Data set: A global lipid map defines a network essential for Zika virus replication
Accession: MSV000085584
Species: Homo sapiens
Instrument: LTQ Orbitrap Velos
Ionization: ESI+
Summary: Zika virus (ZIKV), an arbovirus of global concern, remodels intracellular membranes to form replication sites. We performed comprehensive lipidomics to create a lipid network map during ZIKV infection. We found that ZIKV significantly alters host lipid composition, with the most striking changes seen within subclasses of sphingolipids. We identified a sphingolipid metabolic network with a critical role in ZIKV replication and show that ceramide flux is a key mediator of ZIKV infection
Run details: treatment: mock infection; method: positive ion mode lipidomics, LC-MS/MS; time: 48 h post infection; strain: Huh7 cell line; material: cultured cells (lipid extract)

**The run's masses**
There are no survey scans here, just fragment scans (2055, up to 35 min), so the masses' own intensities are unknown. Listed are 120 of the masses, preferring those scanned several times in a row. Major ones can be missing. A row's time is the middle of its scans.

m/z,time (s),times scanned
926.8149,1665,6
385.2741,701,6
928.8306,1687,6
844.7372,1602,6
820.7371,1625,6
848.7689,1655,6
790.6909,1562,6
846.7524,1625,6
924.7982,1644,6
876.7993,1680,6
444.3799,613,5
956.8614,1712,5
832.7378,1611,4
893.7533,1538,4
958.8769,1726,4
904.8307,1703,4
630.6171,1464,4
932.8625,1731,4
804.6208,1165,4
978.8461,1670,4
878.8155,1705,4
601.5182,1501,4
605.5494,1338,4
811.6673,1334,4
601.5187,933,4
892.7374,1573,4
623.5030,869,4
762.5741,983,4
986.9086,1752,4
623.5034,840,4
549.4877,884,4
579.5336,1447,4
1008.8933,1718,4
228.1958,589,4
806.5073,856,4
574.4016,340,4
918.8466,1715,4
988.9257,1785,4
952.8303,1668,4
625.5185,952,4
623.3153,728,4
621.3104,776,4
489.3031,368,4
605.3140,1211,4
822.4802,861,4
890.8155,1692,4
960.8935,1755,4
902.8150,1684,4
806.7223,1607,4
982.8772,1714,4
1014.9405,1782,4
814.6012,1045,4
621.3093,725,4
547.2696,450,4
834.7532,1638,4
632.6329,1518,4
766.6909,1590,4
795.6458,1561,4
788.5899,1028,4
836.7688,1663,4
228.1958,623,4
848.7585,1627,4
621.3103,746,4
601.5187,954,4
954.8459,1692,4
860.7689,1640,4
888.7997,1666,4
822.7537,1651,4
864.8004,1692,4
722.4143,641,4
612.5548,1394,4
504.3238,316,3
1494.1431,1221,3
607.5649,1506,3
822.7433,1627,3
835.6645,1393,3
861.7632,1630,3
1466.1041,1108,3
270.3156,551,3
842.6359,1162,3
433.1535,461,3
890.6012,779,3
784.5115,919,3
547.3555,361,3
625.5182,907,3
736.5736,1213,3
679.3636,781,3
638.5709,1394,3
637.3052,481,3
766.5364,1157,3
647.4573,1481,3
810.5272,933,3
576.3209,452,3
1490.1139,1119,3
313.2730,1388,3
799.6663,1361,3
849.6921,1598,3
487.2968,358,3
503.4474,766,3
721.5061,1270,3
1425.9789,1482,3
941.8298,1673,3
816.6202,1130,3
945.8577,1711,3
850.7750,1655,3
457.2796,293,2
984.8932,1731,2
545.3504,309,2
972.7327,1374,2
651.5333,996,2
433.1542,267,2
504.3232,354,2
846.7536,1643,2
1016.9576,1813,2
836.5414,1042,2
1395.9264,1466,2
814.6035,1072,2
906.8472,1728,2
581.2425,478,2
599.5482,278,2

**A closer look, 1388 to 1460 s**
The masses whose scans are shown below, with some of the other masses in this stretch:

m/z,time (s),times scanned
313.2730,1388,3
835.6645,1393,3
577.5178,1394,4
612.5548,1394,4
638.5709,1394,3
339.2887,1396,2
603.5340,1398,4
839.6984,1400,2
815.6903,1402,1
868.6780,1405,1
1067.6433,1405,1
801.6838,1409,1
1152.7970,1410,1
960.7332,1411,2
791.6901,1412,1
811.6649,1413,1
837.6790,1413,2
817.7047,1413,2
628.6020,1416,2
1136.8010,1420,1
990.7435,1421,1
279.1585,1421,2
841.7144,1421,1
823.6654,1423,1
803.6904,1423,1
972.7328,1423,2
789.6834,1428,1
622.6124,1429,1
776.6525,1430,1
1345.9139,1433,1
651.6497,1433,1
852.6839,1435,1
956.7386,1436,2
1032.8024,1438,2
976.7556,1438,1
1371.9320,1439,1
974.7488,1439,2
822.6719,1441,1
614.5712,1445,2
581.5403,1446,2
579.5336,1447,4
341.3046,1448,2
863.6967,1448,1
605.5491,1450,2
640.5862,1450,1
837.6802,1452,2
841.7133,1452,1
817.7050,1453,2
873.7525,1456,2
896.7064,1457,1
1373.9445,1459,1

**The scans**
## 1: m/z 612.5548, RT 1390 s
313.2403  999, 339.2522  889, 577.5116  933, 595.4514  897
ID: Best ion formula, uncertain: C37H74NO5+.

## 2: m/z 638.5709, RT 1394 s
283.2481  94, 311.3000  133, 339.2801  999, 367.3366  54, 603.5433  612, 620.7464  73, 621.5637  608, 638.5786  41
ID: Ion formula C39H76NO5+; adduct and structure open. This scan alone may not settle the call.

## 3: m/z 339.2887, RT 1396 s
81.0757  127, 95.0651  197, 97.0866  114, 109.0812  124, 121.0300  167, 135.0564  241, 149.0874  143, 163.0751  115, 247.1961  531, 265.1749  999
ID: Ion formula C21H39O3+; adduct and structure open. This scan alone may not settle the call. Much of the strong signal is not assigned to this ion.

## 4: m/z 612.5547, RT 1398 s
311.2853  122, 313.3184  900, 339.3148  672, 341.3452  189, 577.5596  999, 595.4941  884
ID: Best ion formula, uncertain: C37H74NO5+. Much of the strong signal is not assigned to this ion.

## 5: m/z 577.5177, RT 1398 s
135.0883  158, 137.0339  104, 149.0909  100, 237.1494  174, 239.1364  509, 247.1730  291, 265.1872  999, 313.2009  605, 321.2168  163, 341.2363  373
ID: Ion formula C37H69O4+; adduct and structure open. This scan alone may not settle the call.

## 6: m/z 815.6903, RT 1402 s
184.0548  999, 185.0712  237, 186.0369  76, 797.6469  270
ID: Best ion formula, uncertain: C47H94N2O6P+. What was isolated is the M+2 isotope of that ion.

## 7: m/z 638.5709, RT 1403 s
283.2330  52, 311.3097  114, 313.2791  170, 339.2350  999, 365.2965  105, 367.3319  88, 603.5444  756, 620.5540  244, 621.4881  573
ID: Best ion formula, uncertain: C39H76NO5+. Much of the strong signal is not assigned to this ion.

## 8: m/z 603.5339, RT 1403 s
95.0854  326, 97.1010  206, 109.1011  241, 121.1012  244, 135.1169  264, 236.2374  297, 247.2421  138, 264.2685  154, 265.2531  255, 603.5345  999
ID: Ion C39H71O4+, likely [M+H-H2O]+ of C39H72O5; structure open. (p = 0.86). Class: Glycerolipids.
Fragment ions: 95.0854 C7H11+; 97.1010 C7H13+; 109.1011 C8H13+; 121.1012 C9H13+; 135.1169 C10H15+; 247.2421 C18H31+; 265.2531 C18H33O+; 603.5345 C39H71O4+ precursor

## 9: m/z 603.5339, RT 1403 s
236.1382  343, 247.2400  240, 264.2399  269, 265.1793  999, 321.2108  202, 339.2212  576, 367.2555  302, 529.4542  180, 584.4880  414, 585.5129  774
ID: Best ion formula, uncertain: C39H71O4+. Much of the strong signal is not assigned to this ion.

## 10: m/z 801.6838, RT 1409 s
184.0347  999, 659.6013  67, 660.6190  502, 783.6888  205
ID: Ion formula C46H94N2O6P+; adduct and structure open. This scan alone may not settle the call. Much of the strong signal is not assigned to this ion.

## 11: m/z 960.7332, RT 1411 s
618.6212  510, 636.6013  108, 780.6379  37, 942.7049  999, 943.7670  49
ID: Best ion formula, uncertain: C53H102NO13+.

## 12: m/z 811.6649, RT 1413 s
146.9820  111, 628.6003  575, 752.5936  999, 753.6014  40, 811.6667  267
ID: Likely the lipid SM 40:0;O2 (C45H93N2O6P, [M+Na]+). (p = 0.77).
Fragment ions: 146.9820 C2H5NaO4P+; 752.5936 C42H84NNaO6P+ (C3H9N lost); 811.6667 C45H93N2NaO6P+ precursor

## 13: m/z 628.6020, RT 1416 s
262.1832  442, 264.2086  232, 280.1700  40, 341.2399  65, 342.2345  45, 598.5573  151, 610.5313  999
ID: Ion formula C42H78NO2+; adduct and structure open. This scan alone may not settle the call. Much of the strong signal is not assigned to this ion.

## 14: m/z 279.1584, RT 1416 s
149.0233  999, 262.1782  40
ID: Ion C16H23O4+, likely [M+H]+ of C16H22O4; structure open. (p = 0.85). Class: Benzene and substituted derivatives. This scan alone may not settle the call.
Fragment ions: 149.0233 C8H5O3+
Chance of each structure for C16H22O4 [M+H]+: 0.27 Dibutyl phthalate, CCCCOC(=O)c1ccccc1C(=O)OCCCC; 0.07 Diisobutyl phthalate, CC(C)COC(=O)c1ccccc1C(=O)OCC(C)C; 0.06 Octyl hydrogen phthalate, CCCCCCCCOC(=O)c1ccccc1C(=O)O; 0.60 none of these

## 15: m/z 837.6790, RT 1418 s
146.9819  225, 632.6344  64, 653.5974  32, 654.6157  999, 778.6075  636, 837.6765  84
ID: Likely the lipid SM 42:1;O2 (C47H95N2O6P, [M+Na]+). (p = 0.87).
Fragment ions: 146.9819 C2H5NaO4P+; 778.6075 C44H86NNaO6P+ (C3H9N lost); 837.6765 C47H95N2NaO6P+ precursor

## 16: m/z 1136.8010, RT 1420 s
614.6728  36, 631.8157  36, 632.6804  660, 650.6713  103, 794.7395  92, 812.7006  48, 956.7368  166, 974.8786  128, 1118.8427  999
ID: Best ion formula, uncertain: C60H114NO18+. This scan alone may not settle the call. Much of the strong signal is not assigned to this ion.

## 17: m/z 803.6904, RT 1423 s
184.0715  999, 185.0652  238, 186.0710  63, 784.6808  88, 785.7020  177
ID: Best ion formula, uncertain: C46H94N2O6P+. What was isolated is the M+2 isotope of that ion.

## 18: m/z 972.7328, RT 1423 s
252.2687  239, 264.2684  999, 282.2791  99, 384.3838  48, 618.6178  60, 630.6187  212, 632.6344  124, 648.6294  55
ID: Ion C54H102NO13+, likely [M+H]+ of C54H101NO13; structure open. (p = 0.99).
Fragment ions: 252.2687 C17H34N+; 264.2684 C18H34N+; 282.2791 C18H36NO+; 384.3838 C24H50NO2+; 618.6178 C41H80NO2+; 630.6187 C42H80NO2+; 632.6344 C42H82NO2+; 648.6294 C42H82NO3+

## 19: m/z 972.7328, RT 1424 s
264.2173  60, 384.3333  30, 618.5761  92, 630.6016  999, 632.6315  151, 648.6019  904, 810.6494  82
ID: Ion C54H102NO13+, likely [M+H]+ of C54H101NO13; structure open. (p = 0.92). Class: Sphingolipids. This scan alone may not settle the call.
Fragment ions: 264.2173 C13H30NO4+; 630.6016 C38H80NO5+; 632.6315 C42H82NO2+

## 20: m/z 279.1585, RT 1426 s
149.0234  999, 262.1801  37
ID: Ion C16H23O4+, likely [M+H]+ of C16H22O4; structure open. (p = 0.89). Class: Benzene and substituted derivatives.
Fragment ions: 149.0234 C8H5O3+
Chance of each structure for C16H22O4 [M+H]+: 0.29 Diisobutyl phthalate, CC(C)COC(=O)c1ccccc1C(=O)OCC(C)C; 0.06 Dibutyl phthalate, CCCCOC(=O)c1ccccc1C(=O)OCCCC; 0.05 Octyl hydrogen phthalate, CCCCCCCCOC(=O)c1ccccc1C(=O)O; 0.05 MEHP, CCCCC(CC)COC(=O)c1ccccc1C(=O)O; 0.55 none of these

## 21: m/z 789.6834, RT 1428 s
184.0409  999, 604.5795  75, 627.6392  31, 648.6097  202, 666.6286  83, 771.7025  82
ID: Best ion formula, uncertain: C45H94N2O6P+. This ion alone may not settle the call.

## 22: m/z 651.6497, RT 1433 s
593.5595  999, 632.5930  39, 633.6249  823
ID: Reads as inorganic or metal-containing ion. (p = 0.65)

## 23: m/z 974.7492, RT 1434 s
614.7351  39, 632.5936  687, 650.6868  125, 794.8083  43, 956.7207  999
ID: Best ion formula, uncertain: C54H104NO13+. This scan alone may not settle the call.

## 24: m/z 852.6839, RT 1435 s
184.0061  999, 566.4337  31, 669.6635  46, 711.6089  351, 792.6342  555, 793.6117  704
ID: Best ion formula, uncertain: C50H95NO7P+. This scan alone may not settle the call.

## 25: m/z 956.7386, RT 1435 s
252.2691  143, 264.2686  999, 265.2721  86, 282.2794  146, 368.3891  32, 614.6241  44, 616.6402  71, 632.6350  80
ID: Tentatively the lipid Hex2Cer 42:1;O2 (C54H103NO13, [M+H-H2O]+). (p = 0.67).
Fragment ions: 252.2691 C17H34N+; 264.2686 C18H34N+; 282.2794 C18H36NO+; 614.6241 C42H80NO+; 616.6402 C42H82NO+; 632.6350 C42H82NO2+

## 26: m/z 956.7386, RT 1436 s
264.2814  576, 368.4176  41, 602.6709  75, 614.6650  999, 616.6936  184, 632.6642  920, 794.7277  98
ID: Ion formula C54H102NO12+; adduct and structure open. This scan alone may not settle the call.

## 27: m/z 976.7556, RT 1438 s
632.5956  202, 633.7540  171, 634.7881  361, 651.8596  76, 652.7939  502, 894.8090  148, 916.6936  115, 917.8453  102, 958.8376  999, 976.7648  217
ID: Best ion formula, uncertain: C54H104NO13+. What was isolated is the M+2 isotope of that ion.

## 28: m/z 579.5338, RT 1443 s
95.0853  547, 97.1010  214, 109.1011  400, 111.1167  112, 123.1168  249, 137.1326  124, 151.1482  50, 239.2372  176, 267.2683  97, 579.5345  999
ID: Best ion formula, uncertain: C37H71O4+.
Fragment ions: 95.0853 C7H11+; 97.1010 C7H13+; 109.1011 C8H13+; 111.1167 C8H15+; 123.1168 C9H15+; 137.1326 C10H17+; 151.1482 C11H19+; 239.2372 C16H31O+; 267.2683 C18H35O+; 579.5345 C37H71O4+ precursor

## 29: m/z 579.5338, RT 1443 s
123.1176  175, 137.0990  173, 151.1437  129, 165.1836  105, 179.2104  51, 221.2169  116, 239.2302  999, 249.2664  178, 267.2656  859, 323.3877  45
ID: Ion formula C37H71O4+; adduct and structure open. This scan alone may not settle the call.

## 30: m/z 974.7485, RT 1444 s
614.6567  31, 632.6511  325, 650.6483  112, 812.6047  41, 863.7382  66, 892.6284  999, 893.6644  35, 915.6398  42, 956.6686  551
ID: Best ion formula, uncertain: C54H104NO13+. This scan alone may not settle the call. Much of the strong signal is not assigned to this ion.

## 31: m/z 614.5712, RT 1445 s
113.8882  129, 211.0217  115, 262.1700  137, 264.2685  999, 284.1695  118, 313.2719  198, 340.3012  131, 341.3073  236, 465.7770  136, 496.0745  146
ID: Ion formula C37H76NO5+; adduct and structure open. This scan alone may not settle the call.

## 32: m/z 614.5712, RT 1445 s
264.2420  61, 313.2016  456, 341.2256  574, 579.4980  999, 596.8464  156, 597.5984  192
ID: Best ion formula, uncertain: C37H76NO5+. Much of the strong signal is not assigned to this ion.

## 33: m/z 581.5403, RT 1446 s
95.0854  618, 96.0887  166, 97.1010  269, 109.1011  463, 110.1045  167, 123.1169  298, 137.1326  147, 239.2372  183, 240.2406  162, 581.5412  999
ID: Best ion formula, uncertain: C37H71O4+.

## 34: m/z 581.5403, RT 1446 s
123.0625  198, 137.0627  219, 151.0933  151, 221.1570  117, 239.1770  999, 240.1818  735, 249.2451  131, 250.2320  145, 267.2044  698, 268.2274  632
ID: Best ion formula, uncertain: C37H71O4+. What was isolated is the M+2 isotope of that ion.

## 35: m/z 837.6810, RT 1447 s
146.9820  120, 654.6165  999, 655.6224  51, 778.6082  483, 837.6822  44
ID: Likely the lipid SM 42:1;O2 (C47H95N2O6P, [M+Na]+). (p = 0.83).
Fragment ions: 146.9820 C2H5NaO4P+; 778.6082 C44H86NNaO6P+ (C3H9N lost); 837.6822 C47H95N2NaO6P+ precursor

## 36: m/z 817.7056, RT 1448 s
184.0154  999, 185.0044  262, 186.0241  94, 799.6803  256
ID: Tentatively the lipid SM 42:1;O2 (C47H95N2O6P, [M+H]+). What was isolated is the M+2 isotope of that ion. (p = 0.66)

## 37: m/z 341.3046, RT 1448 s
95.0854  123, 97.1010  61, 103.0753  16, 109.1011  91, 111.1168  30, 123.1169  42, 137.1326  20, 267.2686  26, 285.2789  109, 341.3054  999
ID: Ion formula C21H41O3+; adduct and structure open. (p = 1.00). Class: Glycerolipids.
Fragment ions: 95.0854 C7H11+; 97.1010 C7H13+; 103.0753 C5H11O2+; 109.1011 C8H13+; 111.1168 C8H15+; 123.1169 C9H15+; 137.1326 C10H17+; 267.2686 C18H35O+ (C3H6O2 lost); 285.2789 C18H37O2+ (C3H4O lost); 341.3054 C21H41O3+ precursor

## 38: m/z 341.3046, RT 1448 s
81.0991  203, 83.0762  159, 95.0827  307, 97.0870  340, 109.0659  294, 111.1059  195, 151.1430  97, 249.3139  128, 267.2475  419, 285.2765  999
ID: Ion formula C21H41O3+; adduct and structure open. This scan alone may not settle the call.

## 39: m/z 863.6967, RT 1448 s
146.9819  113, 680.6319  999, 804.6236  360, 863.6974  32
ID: Ion C49H97N2NaO6P+, likely [M+Na]+ of C49H97N2O6P; structure open. (p = 0.98). Class: Sphingolipids.
Fragment ions: 146.9819 C2H5NaO4P+; 804.6236 C46H88NNaO6P+ (C3H9N lost); 863.6974 C49H97N2NaO6P+ precursor

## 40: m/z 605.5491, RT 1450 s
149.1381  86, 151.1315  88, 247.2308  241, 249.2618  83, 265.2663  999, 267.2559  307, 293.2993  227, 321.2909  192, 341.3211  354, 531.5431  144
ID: Ion formula C39H73O4+; adduct and structure open. This scan alone may not settle the call.

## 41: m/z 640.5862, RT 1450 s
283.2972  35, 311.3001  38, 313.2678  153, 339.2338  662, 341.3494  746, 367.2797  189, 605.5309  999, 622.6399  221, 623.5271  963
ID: Best ion formula, uncertain: C39H78NO5+. This scan alone may not settle the call. Much of the strong signal is not assigned to this ion.

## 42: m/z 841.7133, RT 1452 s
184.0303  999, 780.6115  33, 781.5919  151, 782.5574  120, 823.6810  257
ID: Comes out with scan 39, and the two masses fit one molecule, C49H97N2O6P, as [M+Na]+ there and [M+H]+ here. Likely the lipid SM 44:2;O2 (C49H97N2O6P, [M+H]+). This scan alone may not settle the call. (p = 0.76).
Fragment ions: 823.6810 C49H94NO6P+•

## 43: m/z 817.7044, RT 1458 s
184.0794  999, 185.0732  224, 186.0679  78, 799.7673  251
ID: Best ion formula, uncertain: C47H96N2O6P+. What was isolated is the M+2 isotope of that ion.

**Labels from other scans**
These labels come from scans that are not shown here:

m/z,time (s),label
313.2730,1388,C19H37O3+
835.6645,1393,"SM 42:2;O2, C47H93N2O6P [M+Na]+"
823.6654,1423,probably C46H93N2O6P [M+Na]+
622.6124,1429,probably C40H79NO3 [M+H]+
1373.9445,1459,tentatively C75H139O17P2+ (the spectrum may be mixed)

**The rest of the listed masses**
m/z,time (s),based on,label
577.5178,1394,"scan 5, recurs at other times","probably C37H69O4+ (perhaps background, or a peak's tail)"
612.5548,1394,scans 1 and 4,tentatively C37H74NO5+
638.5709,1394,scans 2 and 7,probably C39H76NO5+
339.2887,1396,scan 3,probably C21H39O3+ (the spectrum may be mixed)
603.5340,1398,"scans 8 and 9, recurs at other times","probably C39H72O5 [M+H-H2O]+ (perhaps background, or a peak's tail)"
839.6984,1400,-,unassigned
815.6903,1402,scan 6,perhaps an isotope peak of C47H94N2O6P+
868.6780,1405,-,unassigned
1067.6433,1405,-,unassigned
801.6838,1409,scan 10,probably C46H94N2O6P+ (the spectrum may be mixed)
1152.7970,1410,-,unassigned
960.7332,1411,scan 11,tentatively C53H102NO13+
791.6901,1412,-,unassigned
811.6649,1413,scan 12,"likely SM 40:0;O2, C45H93N2O6P [M+Na]+"
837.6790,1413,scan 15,"likely SM 42:1;O2, C47H95N2O6P [M+Na]+"
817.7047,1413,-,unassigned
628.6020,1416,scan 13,probably C42H78NO2+ (the spectrum may be mixed)
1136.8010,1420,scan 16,tentatively C60H114NO18+ (the spectrum may be mixed)
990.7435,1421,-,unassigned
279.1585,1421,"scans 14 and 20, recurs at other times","probably C16H22O4 [M+H]+ (perhaps background, or a peak's tail)"
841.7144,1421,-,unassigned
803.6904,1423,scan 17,perhaps an isotope peak of C46H94N2O6P+
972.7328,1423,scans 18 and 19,probably C54H101NO13 [M+H]+
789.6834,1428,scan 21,tentatively C45H94N2O6P+
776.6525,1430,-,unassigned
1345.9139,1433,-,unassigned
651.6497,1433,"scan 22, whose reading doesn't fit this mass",unassigned
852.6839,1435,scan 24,tentatively C50H95NO7P+
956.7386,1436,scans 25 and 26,"tentatively Hex2Cer 42:1;O2, C54H103NO13 [M+H-H2O]+"
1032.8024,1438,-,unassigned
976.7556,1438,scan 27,perhaps an isotope peak of C54H104NO13+
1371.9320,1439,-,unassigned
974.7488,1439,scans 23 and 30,tentatively C54H104NO13+
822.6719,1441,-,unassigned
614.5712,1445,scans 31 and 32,probably C37H76NO5+
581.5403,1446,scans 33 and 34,perhaps an isotope peak of C37H71O4+
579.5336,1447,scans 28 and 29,tentatively C37H71O4+
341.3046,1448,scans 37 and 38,C21H41O3+
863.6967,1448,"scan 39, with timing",probably [M+Na]+ of the molecule that gives 841.7133 (likely SM 44:2;O2)
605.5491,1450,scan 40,probably C39H73O4+
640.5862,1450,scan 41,tentatively C39H78NO5+ (the spectrum may be mixed)
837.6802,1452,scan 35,"likely SM 42:1;O2, C47H95N2O6P [M+Na]+"
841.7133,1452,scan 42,"likely SM 44:2;O2, C49H97N2O6P [M+H]+"
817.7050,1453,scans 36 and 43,perhaps an isotope peak of C47H96N2O6P+
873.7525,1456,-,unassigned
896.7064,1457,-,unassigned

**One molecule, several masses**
- At 1452 s, 2 masses probably come from one molecule, likely SM 44:2;O2 (C49H97N2O6P): 841.7133 [M+H]+ and 863.6967 [M+Na]+.